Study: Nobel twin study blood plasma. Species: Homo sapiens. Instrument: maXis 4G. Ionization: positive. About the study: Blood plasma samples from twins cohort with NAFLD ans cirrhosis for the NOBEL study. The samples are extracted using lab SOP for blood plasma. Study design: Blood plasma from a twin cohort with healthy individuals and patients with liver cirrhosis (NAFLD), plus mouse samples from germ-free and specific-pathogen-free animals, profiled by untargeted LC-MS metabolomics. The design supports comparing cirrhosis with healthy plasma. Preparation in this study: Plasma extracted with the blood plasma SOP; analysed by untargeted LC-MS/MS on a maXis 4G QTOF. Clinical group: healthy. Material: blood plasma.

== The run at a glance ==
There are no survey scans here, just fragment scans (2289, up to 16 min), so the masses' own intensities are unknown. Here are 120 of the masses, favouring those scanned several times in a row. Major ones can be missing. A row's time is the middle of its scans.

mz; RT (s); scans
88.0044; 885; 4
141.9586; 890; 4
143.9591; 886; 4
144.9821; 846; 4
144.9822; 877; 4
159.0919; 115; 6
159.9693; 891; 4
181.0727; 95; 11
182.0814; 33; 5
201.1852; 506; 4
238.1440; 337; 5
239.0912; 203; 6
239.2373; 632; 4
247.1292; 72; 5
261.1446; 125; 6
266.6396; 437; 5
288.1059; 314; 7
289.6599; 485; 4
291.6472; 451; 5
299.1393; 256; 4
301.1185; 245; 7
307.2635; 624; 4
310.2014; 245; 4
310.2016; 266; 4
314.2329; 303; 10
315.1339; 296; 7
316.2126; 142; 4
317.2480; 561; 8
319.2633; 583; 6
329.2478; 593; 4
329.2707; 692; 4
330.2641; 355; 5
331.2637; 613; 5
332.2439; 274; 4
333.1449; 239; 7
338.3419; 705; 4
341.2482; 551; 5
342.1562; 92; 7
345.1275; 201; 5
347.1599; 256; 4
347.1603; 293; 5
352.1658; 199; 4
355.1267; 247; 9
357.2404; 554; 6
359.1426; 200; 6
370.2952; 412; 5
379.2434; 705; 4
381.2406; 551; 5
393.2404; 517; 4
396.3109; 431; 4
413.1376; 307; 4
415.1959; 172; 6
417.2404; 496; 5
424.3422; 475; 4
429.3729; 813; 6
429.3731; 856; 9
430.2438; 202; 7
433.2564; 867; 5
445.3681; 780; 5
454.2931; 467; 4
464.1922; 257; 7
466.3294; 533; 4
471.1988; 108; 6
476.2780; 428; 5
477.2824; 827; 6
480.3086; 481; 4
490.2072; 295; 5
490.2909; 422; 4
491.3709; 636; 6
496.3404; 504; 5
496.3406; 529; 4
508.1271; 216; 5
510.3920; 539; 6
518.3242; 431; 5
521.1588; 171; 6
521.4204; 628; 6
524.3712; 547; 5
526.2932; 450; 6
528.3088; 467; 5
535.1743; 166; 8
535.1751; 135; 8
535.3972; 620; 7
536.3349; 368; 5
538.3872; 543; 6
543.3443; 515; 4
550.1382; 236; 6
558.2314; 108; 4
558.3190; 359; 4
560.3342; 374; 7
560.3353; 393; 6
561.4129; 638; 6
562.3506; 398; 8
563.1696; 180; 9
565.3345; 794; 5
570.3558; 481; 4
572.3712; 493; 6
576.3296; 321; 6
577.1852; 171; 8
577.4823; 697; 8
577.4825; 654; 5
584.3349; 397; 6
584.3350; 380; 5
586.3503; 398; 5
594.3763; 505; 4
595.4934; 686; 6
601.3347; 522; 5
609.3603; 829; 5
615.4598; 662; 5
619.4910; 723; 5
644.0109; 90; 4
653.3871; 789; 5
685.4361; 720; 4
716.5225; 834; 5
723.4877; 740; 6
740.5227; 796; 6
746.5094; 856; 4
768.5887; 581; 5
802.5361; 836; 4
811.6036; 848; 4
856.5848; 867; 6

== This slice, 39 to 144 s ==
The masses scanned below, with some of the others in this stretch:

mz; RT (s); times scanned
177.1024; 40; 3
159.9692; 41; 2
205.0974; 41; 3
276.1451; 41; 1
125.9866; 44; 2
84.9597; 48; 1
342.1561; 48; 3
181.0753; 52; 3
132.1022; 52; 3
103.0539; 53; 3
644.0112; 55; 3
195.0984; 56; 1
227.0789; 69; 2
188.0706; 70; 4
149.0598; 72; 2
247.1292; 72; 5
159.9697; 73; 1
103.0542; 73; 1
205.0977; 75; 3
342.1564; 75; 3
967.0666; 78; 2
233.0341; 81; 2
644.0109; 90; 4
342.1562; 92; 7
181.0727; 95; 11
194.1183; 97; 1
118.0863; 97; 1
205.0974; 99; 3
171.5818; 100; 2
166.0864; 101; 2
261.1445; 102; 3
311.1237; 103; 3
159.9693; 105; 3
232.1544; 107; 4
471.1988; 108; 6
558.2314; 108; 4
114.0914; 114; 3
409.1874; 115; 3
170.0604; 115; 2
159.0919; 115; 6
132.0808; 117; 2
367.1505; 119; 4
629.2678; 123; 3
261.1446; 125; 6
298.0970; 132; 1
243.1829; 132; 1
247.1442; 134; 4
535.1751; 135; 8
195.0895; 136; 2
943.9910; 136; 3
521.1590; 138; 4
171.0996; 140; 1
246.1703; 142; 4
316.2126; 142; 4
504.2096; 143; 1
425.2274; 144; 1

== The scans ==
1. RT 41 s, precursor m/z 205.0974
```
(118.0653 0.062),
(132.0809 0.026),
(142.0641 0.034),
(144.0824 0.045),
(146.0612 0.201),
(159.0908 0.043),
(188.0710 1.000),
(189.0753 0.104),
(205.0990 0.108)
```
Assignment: Tryptophan, C11H12N2O2, [M+H]+, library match (level 2). SMILES c1(CC(N)C(=O)O)c[nH]c2ccccc12 Could also be O=C(O)CNCc1c[nH]c2ccccc12. (Organoheterocyclic compounds > Indoles and derivatives).
Assigned peaks: 118.0653 = C8H8N+ (loss of C3H5NO2); 132.0809 = C9H10N+ (loss of C2H3NO2); 159.0908 = C10H11N2+ (loss of CH2O2); 188.0710 = C11H10NO2+ (loss of NH3); 205.0990 = C11H13N2O2+ precursor

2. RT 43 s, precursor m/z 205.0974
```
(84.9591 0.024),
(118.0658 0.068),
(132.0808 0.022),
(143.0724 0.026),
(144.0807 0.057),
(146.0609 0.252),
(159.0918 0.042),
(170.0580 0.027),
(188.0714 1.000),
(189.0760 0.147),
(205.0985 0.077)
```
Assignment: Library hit: Tryptophan; C11H12N2O2; [M+H]+; NC(Cc1c[nH]c2ccccc12)C(=O)O. Could also be O=C(O)CNCc1c[nH]c2ccccc12. Class: Organoheterocyclic compounds / Indoles and derivatives.
Assigned peaks: 118.0658 = C8H8N+ (loss of C3H5NO2); 132.0808 = C9H10N+ (loss of C2H3NO2); 144.0807 = C10H10N+ (loss of CH3NO2); 146.0609 = C9H8NO+ (loss of C2H5NO); 159.0918 = C10H11N2+ (loss of CH2O2); 188.0714 = C11H10NO2+ (loss of NH3); 205.0985 = C11H13N2O2+ precursor

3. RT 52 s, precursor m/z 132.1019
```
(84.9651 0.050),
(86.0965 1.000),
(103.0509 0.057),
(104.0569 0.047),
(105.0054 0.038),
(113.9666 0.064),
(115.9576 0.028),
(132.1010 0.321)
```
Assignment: Tentatively Leucine, CC(C)CC(N)C(=O)O or a related isomer (C6H13NO2, [M+H]+). Confidence 0.60. Class: Carboxylic acids and derivatives.
Assigned peaks: 86.0965 = C5H12N+ (loss of CH2O2); 132.1010 = C6H14NO2+ precursor

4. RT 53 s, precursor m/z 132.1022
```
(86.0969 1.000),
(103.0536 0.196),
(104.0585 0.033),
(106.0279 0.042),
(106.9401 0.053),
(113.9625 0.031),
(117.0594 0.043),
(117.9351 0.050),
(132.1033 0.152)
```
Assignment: Tentatively Leucine, CC(C)CC(N)C(=O)O or a related isomer (C6H13NO2, [M+H]+). Confidence 0.58. Class: Carboxylic acids and derivatives.
Assigned peaks: 86.0969 = C5H12N+ (loss of CH2O2); 132.1033 = C6H14NO2+ precursor

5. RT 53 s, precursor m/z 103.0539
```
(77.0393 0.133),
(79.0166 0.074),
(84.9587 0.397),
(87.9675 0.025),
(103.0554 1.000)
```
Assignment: Ion formula probably C8H7+. This scan alone may not settle the call.

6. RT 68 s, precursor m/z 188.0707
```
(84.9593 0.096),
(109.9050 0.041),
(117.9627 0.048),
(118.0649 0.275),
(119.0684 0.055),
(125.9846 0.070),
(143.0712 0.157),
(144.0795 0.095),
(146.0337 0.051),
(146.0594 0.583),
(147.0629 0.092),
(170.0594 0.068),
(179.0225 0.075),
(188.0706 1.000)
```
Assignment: Ion formula C11H10NO2+; adduct and structure open. Confidence 1.00.
Assigned peaks: 118.0649 = C8H8N+ (loss of C3H2O2); 146.0594 = C9H8NO+ (loss of C2H2O); 170.0594 = C11H8NO+ (loss of H2O); 188.0706 = C11H10NO2+ precursor

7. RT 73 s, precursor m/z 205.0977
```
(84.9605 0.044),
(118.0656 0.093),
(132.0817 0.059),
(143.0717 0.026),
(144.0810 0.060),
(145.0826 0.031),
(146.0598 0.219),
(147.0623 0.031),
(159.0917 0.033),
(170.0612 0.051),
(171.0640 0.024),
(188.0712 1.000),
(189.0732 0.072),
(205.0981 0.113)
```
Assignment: C11H12N2O2, seen as [M+H]+. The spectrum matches Tryptophan, NC(Cc1c[nH]c2ccccc12)C(=O)O (MSI level 2). Alternative with the same formula: O=C(O)CNCc1c[nH]c2ccccc12. Class: Organoheterocyclic compounds / Indoles and derivatives.
Assigned peaks: 118.0656 = C8H8N+ (loss of C3H5NO2); 132.0817 = C9H10N+ (loss of C2H3NO2); 144.0810 = C10H10N+ (loss of CH3NO2); 146.0598 = C9H8NO+ (loss of C2H5NO); 159.0917 = C10H11N2+ (loss of CH2O2); 188.0712 = C11H10NO2+ (loss of NH3); 205.0981 = C11H13N2O2+ precursor

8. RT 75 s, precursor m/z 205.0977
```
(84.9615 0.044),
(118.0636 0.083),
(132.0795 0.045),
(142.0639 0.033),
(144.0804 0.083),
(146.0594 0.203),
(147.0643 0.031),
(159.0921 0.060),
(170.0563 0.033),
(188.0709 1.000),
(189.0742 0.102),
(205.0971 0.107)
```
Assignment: [M+H]+ of Tryptophan (C11H12N2O2); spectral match. C(N)(Cc1c[nH]c2ccccc12)C(=O)O The spectrum does not separate it from O=C(O)CNCc1c[nH]c2ccccc12. Belongs to Organoheterocyclic compounds > Indoles and derivatives.
Assigned peaks: 144.0804 = C10H10N+ (loss of CH3NO2); 146.0594 = C9H8NO+ (loss of C2H5NO); 159.0921 = C10H11N2+ (loss of CH2O2); 188.0709 = C11H10NO2+ (loss of NH3); 205.0971 = C11H13N2O2+ precursor

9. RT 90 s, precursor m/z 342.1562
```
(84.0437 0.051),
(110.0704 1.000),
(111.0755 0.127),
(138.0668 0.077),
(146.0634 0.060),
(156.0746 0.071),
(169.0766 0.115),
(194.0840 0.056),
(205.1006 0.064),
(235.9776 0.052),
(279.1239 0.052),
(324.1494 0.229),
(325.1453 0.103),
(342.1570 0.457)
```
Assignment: Ion formula C17H20N5O3+; adduct and structure open. Confidence 0.99. Class: Carboxylic acids and derivatives.
Assigned peaks: 84.0437 = C4H6NO+; 110.0704 = C5H8N3+; 138.0668 = C6H8N3O+; 169.0766 = C11H9N2+; 279.1239 = C16H15N4O+ (loss of CH5NO2); 342.1570 = C17H20N5O3+ precursor

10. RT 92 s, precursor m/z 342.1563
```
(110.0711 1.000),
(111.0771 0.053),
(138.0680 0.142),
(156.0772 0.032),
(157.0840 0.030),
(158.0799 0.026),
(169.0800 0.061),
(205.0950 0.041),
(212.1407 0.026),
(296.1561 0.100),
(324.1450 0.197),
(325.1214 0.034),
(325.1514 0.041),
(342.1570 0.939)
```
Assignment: Tentative: His Trp from METLIN (C17H19N5O3, [M+H]+), NC(Cc1c[nH]cn1)C(=O)NC(Cc1c[nH]c2ccccc12)C(=O)O, or a close isomer. Compound class: Organic acids and derivatives / Carboxylic acids and derivatives.
Assigned peaks: 110.0711 = C5H8N3+; 138.0680 = C8H10O2+•; 156.0772 = C6H10N3O2+; 324.1450 = C17H18N5O2+ (loss of H2O); 342.1570 = C17H20N5O3+ precursor

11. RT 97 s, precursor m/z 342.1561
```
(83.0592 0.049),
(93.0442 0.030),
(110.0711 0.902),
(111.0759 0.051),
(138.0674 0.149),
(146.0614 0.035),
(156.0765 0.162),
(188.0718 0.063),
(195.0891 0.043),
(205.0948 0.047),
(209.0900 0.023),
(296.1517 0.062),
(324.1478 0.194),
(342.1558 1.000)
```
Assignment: Level 3: C17H19N5O3 | [M+H]+ | His Trp from METLIN or isomer | NC(Cc1c[nH]cn1)C(=O)NC(Cc1c[nH]c2ccccc12)C(=O)O. Belongs to Carboxylic acids and derivatives.
Assigned peaks: 110.0711 = C5H8N3+; 138.0674 = C8H10O2+•; 156.0765 = C6H10N3O2+; 296.1517 = C16H18N5O+ (loss of CH2O2); 342.1558 = C17H20N5O3+ precursor

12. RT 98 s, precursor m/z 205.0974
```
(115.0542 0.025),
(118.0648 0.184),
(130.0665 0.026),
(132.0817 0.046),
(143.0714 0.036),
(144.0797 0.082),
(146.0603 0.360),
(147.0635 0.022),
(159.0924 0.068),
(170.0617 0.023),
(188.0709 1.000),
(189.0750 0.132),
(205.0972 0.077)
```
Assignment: Neutral formula C11H12N2O2 ([M+H]+); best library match Tryptophan, SMILES [nH]1cc(CC(N)C(=O)O)c2ccccc12. Ambiguous: O=C(O)CNCc1c[nH]c2ccccc12 fits too. (Indoles and derivatives).
Assigned peaks: 115.0542 = C9H7+ (loss of C2H6N2O2); 118.0648 = C8H8N+ (loss of C3H5NO2); 132.0817 = C9H10N+ (loss of C2H3NO2); 146.0603 = C9H8NO+ (loss of C2H5NO); 159.0924 = C10H11N2+ (loss of CH2O2); 188.0709 = C11H10NO2+ (loss of NH3); 205.0972 = C11H13N2O2+ precursor

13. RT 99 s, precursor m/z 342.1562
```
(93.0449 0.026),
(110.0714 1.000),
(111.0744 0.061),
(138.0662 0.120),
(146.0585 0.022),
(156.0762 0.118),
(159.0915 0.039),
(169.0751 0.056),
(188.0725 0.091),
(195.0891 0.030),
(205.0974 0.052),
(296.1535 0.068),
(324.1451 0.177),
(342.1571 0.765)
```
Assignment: Putatively His Trp from METLIN (C17H19N5O3, [M+H]+): c1(CC(NC(=O)C(N)Cc2c[nH]cn2)C(=O)O)c[nH]c2ccccc12. Class: Carboxylic acids and derivatives.
Assigned peaks: 110.0714 = C5H8N3+ histidine immonium; 138.0662 = C6H8N3O+ (*C(=O)C(N)Cc1c[nH]cn1); 156.0762 = C6H10N3O2+; 159.0915 = C10H11N2+ tryptophan immonium; 205.0974 = C11H13N2O2+ (*NC(Cc1c[nH]c2ccccc12)C(=O)O); 324.1451 = C17H18N5O2+ (loss of H2O); 342.1571 = C17H20N5O3+ precursor

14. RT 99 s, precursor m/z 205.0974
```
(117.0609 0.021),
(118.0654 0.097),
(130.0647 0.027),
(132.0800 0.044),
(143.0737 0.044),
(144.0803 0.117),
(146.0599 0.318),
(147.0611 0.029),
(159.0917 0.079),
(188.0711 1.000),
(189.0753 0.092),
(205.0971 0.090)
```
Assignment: C11H12N2O2, seen as [M+H]+. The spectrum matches Tryptophan, NC(Cc1c[nH]c2ccccc12)C(=O)O (MSI level 2). The isomer O=C(O)CNCc1c[nH]c2ccccc12 fits about as well. Class: Organoheterocyclic compounds > Indoles and derivatives.
Assigned peaks: 118.0654 = C8H8N+ (loss of C3H5NO2); 130.0647 = C9H8N+ (loss of C2H5NO2); 132.0800 = C9H10N+ (loss of C2H3NO2); 144.0803 = C10H10N+ (loss of CH3NO2); 146.0599 = C9H8NO+ (loss of C2H5NO); 159.0917 = C10H11N2+ (loss of CH2O2); 188.0711 = C11H10NO2+ (loss of NH3); 205.0971 = C11H13N2O2+ precursor

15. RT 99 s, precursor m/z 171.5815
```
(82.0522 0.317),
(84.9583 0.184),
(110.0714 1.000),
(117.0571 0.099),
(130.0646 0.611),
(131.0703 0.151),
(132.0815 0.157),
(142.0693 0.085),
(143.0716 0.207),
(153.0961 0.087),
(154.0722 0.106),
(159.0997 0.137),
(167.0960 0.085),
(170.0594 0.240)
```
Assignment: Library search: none. No confident formula.

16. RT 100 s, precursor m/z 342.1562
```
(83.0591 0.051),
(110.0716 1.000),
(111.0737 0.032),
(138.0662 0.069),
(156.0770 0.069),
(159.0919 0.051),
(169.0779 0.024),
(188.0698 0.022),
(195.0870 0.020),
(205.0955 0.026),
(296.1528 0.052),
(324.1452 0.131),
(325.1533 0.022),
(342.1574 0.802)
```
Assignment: Neutral formula C17H19N5O3 ([M+H]+); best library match His Trp from METLIN, SMILES NC(Cc1c[nH]cn1)C(=O)NC(Cc1c[nH]c2ccccc12)C(=O)O. Belongs to Organic acids and derivatives > Carboxylic acids and derivatives.
Assigned peaks: 110.0716 = C5H8N3+ histidine immonium; 138.0662 = C6H8N3O+ (*C(=O)C(N)Cc1c[nH]cn1); 156.0770 = C6H10N3O2+; 159.0919 = C10H11N2+ tryptophan immonium; 188.0698 = C11H10NO2+ (*C(Cc1c[nH]c2ccccc12)C(=O)O); 195.0870 = C8H11N4O2+; 324.1452 = C17H18N5O2+ (loss of H2O); 342.1574 = C17H20N5O3+ precursor

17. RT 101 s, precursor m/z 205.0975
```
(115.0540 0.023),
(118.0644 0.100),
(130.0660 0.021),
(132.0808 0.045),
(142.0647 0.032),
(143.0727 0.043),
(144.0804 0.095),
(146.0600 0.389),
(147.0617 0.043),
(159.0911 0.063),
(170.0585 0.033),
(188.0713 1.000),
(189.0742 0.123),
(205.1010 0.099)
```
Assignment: [M+H]+ of Tryptophan (C11H12N2O2); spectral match. NC(Cc1c[nH]c2ccccc12)C(=O)O Alternative with the same formula: O=C(O)CNCc1c[nH]c2ccccc12. Belongs to Indoles and derivatives.
Assigned peaks: 115.0540 = C9H7+ (loss of C2H6N2O2); 118.0644 = C8H8N+ (loss of C3H5NO2); 130.0660 = C9H8N+ (loss of C2H5NO2); 132.0808 = C9H10N+ (loss of C2H3NO2); 142.0647 = C10H8N+ (loss of CH5NO2); 144.0804 = C10H10N+ (loss of CH3NO2); 146.0600 = C9H8NO+ (loss of C2H5NO); 159.0911 = C10H11N2+ (loss of CH2O2); 188.0713 = C11H10NO2+ (loss of NH3)

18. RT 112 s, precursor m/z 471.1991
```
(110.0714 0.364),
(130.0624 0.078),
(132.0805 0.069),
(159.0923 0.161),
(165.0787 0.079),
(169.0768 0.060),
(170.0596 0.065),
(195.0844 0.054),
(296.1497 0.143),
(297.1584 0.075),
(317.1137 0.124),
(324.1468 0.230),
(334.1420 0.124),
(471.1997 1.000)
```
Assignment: C22H27N6O6+; most likely C22H26N6O6 as [M+H]+. No structure assigned. Confidence 0.96.
Structure candidates for C22H26N6O6 [M+H]+, most likely first: NC(Cc1cnc[nH]1)C(=O)NC(Cc1c[nH]c2ccccc12)C(=O)NC(CCC(=O)O)C(=O)O, p=49%; NC(Cc1c[nH]c2ccccc12)C(=O)NC(Cc1cnc[nH]1)C(=O)NC(CCC(=O)O)C(=O)O, p=16%; not listed, p=35%
Assigned peaks: 110.0714 = C5H8N3+; 132.0805 = C9H10N+; 159.0923 = C10H11N2+; 165.0787 = C9H11NO2+•; 169.0768 = C11H9N2+; 170.0596 = C11H8NO+; 297.1584 = C16H19N5O+•; 317.1137 = C16H17N2O5+; 471.1997 = C22H27N6O6+ precursor

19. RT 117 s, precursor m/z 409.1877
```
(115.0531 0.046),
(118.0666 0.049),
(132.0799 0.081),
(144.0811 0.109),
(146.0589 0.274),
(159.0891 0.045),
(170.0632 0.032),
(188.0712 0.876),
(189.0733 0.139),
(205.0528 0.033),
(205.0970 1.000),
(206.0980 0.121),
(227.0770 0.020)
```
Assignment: Ion formula C22H25N4O4+; adduct and structure open. Confidence 0.99. Class: Indoles and derivatives.
Assigned peaks: 132.0799 = C9H10N+; 144.0811 = C10H10N+; 146.0589 = C7H6N4+•; 188.0712 = C11H10NO2+; 205.0970 = C11H13N2O2+

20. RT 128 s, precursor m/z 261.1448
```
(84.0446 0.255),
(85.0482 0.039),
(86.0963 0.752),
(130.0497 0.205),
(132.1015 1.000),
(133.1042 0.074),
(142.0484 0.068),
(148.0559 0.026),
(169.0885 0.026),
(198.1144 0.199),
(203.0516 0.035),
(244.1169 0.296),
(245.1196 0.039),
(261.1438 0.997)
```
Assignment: [M+H]+ of gamma-Glutamylleucine (C11H20N2O5); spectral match. CC(C)CC(N=C(O)CCC(N)C(=O)O)C(=O)O Regioisomers cannot be ruled out by MS2. (Organic acids and derivatives / Carboxylic acids and derivatives).
Assigned peaks: 84.0446 = C4H6NO+; 86.0963 = C5H12N+; 130.0497 = C5H8NO3+; 132.1015 = C6H14NO2+; 261.1438 = C11H21N2O5+ precursor

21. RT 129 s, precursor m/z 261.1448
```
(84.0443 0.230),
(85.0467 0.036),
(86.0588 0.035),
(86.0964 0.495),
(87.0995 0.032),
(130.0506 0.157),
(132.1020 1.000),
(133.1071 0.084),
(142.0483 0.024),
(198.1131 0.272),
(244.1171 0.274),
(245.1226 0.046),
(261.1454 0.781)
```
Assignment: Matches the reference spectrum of gamma-Glutamylleucine. Formula C11H20N2O5, ion [M+H]+, structure CC(C)CC(N=C(O)CCC(N)C(=O)O)C(=O)O. Stereochemistry is not determined. Class: Carboxylic acids and derivatives.
Assigned peaks: 84.0443 = C4H6NO+; 86.0964 = C5H12N+; 130.0506 = C5H8NO3+; 132.1020 = C6H14NO2+; 198.1131 = C10H16NO3+ (loss of CH5NO2); 244.1171 = C11H18NO5+ (loss of NH3); 261.1454 = C11H21N2O5+ precursor

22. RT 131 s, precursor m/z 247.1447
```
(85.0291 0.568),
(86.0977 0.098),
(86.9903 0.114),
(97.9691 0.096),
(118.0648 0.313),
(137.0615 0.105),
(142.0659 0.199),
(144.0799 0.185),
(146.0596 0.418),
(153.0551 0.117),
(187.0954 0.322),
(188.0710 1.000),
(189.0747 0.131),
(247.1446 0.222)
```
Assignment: Ion formula C14H19N2O2+; adduct and structure open. Confidence 0.97.
Assigned peaks: 85.0291 = C4H5O2+; 118.0648 = C8H8N+; 142.0659 = C10H8N+; 144.0799 = C10H10N+; 146.0596 = C9H8NO+; 188.0710 = C11H10NO2+ (loss of C3H9N); 247.1446 = C14H19N2O2+ precursor

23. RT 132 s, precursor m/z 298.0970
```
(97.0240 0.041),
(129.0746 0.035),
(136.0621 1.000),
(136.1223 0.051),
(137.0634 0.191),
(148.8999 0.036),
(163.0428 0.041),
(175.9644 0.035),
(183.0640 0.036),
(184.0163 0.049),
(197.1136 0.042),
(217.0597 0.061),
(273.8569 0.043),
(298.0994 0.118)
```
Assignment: C11H16N5O3S+; most likely C11H15N5O3S as [M+H]+. No structure assigned. Confidence 0.94.
Structure candidates for C11H15N5O3S [M+H]+, most likely first: 5'-methylthioadenosine, CSCC1OC(n2cnc3c(N)ncnc32)C(O)C1O, p=26%; CSC1C(O)C(CO)OC1n1cnc2c(N)ncnc21, p=4%; not listed, p=70%
Assigned peaks: 136.0621 = C5H6N5+; 163.0428 = C6H11O3S+; 298.0994 = C11H16N5O3S+ precursor

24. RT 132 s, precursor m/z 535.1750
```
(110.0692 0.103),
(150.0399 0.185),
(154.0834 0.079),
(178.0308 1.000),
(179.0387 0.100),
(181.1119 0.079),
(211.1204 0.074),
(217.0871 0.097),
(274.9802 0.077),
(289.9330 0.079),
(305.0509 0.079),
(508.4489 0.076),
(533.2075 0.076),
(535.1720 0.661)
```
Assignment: Ion formula C25H31N2O9S+; adduct and structure open. This scan alone may not settle the call.

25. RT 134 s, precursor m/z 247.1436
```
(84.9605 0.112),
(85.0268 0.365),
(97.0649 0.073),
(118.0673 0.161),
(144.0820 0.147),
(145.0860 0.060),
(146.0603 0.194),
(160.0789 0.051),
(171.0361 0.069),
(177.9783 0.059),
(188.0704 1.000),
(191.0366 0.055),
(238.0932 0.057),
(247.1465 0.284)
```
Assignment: Ion formula C14H19N2O2+; adduct and structure open. Confidence 0.90.
Assigned peaks: 97.0649 = C6H9O+; 146.0603 = C9H8NO+; 188.0704 = C11H10NO2+ (loss of C3H9N); 247.1465 = C14H19N2O2+ precursor

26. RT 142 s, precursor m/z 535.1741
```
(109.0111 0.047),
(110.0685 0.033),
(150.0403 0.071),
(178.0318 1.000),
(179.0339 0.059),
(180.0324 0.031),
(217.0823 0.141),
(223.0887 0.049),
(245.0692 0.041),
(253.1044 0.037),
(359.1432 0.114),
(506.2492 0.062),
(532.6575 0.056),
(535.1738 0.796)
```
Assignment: C25H31N2O9S+; most likely C25H30N2O9S as [M+H]+. No structure assigned. Confidence 0.88. Class: Benzothiazepines.
Structure candidates for C25H30N2O9S [M+H]+, most likely first: CN(C)CCN1C(=O)C(OC2OC(C(=O)O)C(O)C(O)C2O)C(c2ccc(O)cc2)Sc2ccccc21 (in silico), p=16%; not listed, p=84%
Assigned peaks: 109.0111 = C6H5S+; 150.0403 = C4H8NO5+; 178.0318 = C9H8NOS+; 217.0823 = C8H13N2O5+; 245.0692 = C7H17O7S+; 359.1432 = C19H23N2O3S+; 535.1738 = C25H31N2O9S+ precursor

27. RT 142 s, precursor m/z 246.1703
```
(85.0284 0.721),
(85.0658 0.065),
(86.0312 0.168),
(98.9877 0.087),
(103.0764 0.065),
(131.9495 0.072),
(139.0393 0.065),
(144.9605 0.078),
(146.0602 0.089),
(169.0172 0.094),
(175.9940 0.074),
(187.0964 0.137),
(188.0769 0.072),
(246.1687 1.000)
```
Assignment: Ion formula C12H24NO4+; adduct and structure open. Confidence 0.99.
Assigned peaks: 85.0284 = C4H5O2+; 85.0658 = C5H9O+; 187.0964 = C9H15O4+ (loss of C3H9N); 246.1687 = C12H24NO4+ precursor

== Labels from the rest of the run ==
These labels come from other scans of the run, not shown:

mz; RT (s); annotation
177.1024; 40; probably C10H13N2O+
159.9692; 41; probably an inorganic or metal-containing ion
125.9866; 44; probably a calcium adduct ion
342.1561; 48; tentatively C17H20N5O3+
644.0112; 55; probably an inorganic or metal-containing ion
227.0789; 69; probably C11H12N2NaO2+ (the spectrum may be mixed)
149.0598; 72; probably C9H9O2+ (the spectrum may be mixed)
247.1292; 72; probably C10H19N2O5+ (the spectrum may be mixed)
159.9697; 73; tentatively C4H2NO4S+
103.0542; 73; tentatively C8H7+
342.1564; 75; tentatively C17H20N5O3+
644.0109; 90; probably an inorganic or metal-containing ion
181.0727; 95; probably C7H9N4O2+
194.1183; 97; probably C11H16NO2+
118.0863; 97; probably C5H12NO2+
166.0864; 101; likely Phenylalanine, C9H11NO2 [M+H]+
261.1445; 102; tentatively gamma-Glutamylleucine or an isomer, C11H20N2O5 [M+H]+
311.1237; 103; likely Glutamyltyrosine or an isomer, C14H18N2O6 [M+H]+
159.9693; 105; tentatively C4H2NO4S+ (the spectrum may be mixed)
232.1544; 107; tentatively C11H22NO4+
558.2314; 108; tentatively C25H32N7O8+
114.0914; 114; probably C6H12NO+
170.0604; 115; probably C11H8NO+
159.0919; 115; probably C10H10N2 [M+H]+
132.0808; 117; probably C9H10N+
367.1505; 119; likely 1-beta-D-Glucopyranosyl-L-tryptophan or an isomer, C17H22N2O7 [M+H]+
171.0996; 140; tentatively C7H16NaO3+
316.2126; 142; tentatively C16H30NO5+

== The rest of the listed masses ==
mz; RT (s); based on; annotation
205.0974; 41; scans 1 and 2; putatively Tryptophan or an isomer, C11H12N2O2 [M+H]+
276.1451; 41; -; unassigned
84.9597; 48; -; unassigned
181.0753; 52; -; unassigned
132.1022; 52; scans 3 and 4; tentatively Leucine or an isomer, C6H13NO2 [M+H]+
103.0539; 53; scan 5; tentatively C8H7+
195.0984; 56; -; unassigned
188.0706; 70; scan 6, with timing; probably [M+H-NH3]+ of the molecule that gives 205.0977 (putatively Tryptophan or an isomer)
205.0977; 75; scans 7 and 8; putatively Tryptophan or an isomer, C11H12N2O2 [M+H]+
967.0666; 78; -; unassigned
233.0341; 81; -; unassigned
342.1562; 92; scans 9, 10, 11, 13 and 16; putatively His Trp from METLIN, C17H19N5O3 [M+H]+
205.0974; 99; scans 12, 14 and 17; putatively Tryptophan or an isomer, C11H12N2O2 [M+H]+
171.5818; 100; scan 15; unassigned
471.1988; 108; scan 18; probably C22H26N6O6 [M+H]+
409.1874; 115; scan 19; C22H25N4O4+
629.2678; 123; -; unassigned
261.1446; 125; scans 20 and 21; putatively gamma-Glutamylleucine or an isomer, C11H20N2O5 [M+H]+
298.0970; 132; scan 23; probably C11H15N5O3S [M+H]+
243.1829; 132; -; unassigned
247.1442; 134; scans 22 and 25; C14H19N2O2+
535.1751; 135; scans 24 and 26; probably C25H30N2O9S [M+H]+
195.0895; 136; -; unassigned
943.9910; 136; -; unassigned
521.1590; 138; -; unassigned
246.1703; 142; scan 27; C12H24NO4+
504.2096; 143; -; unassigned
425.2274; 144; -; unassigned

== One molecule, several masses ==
- At 75 s, 2 masses probably come from one molecule, putatively Tryptophan or an isomer (C11H12N2O2): 205.0977 [M+H]+ and 188.0706 [M+H-NH3]+.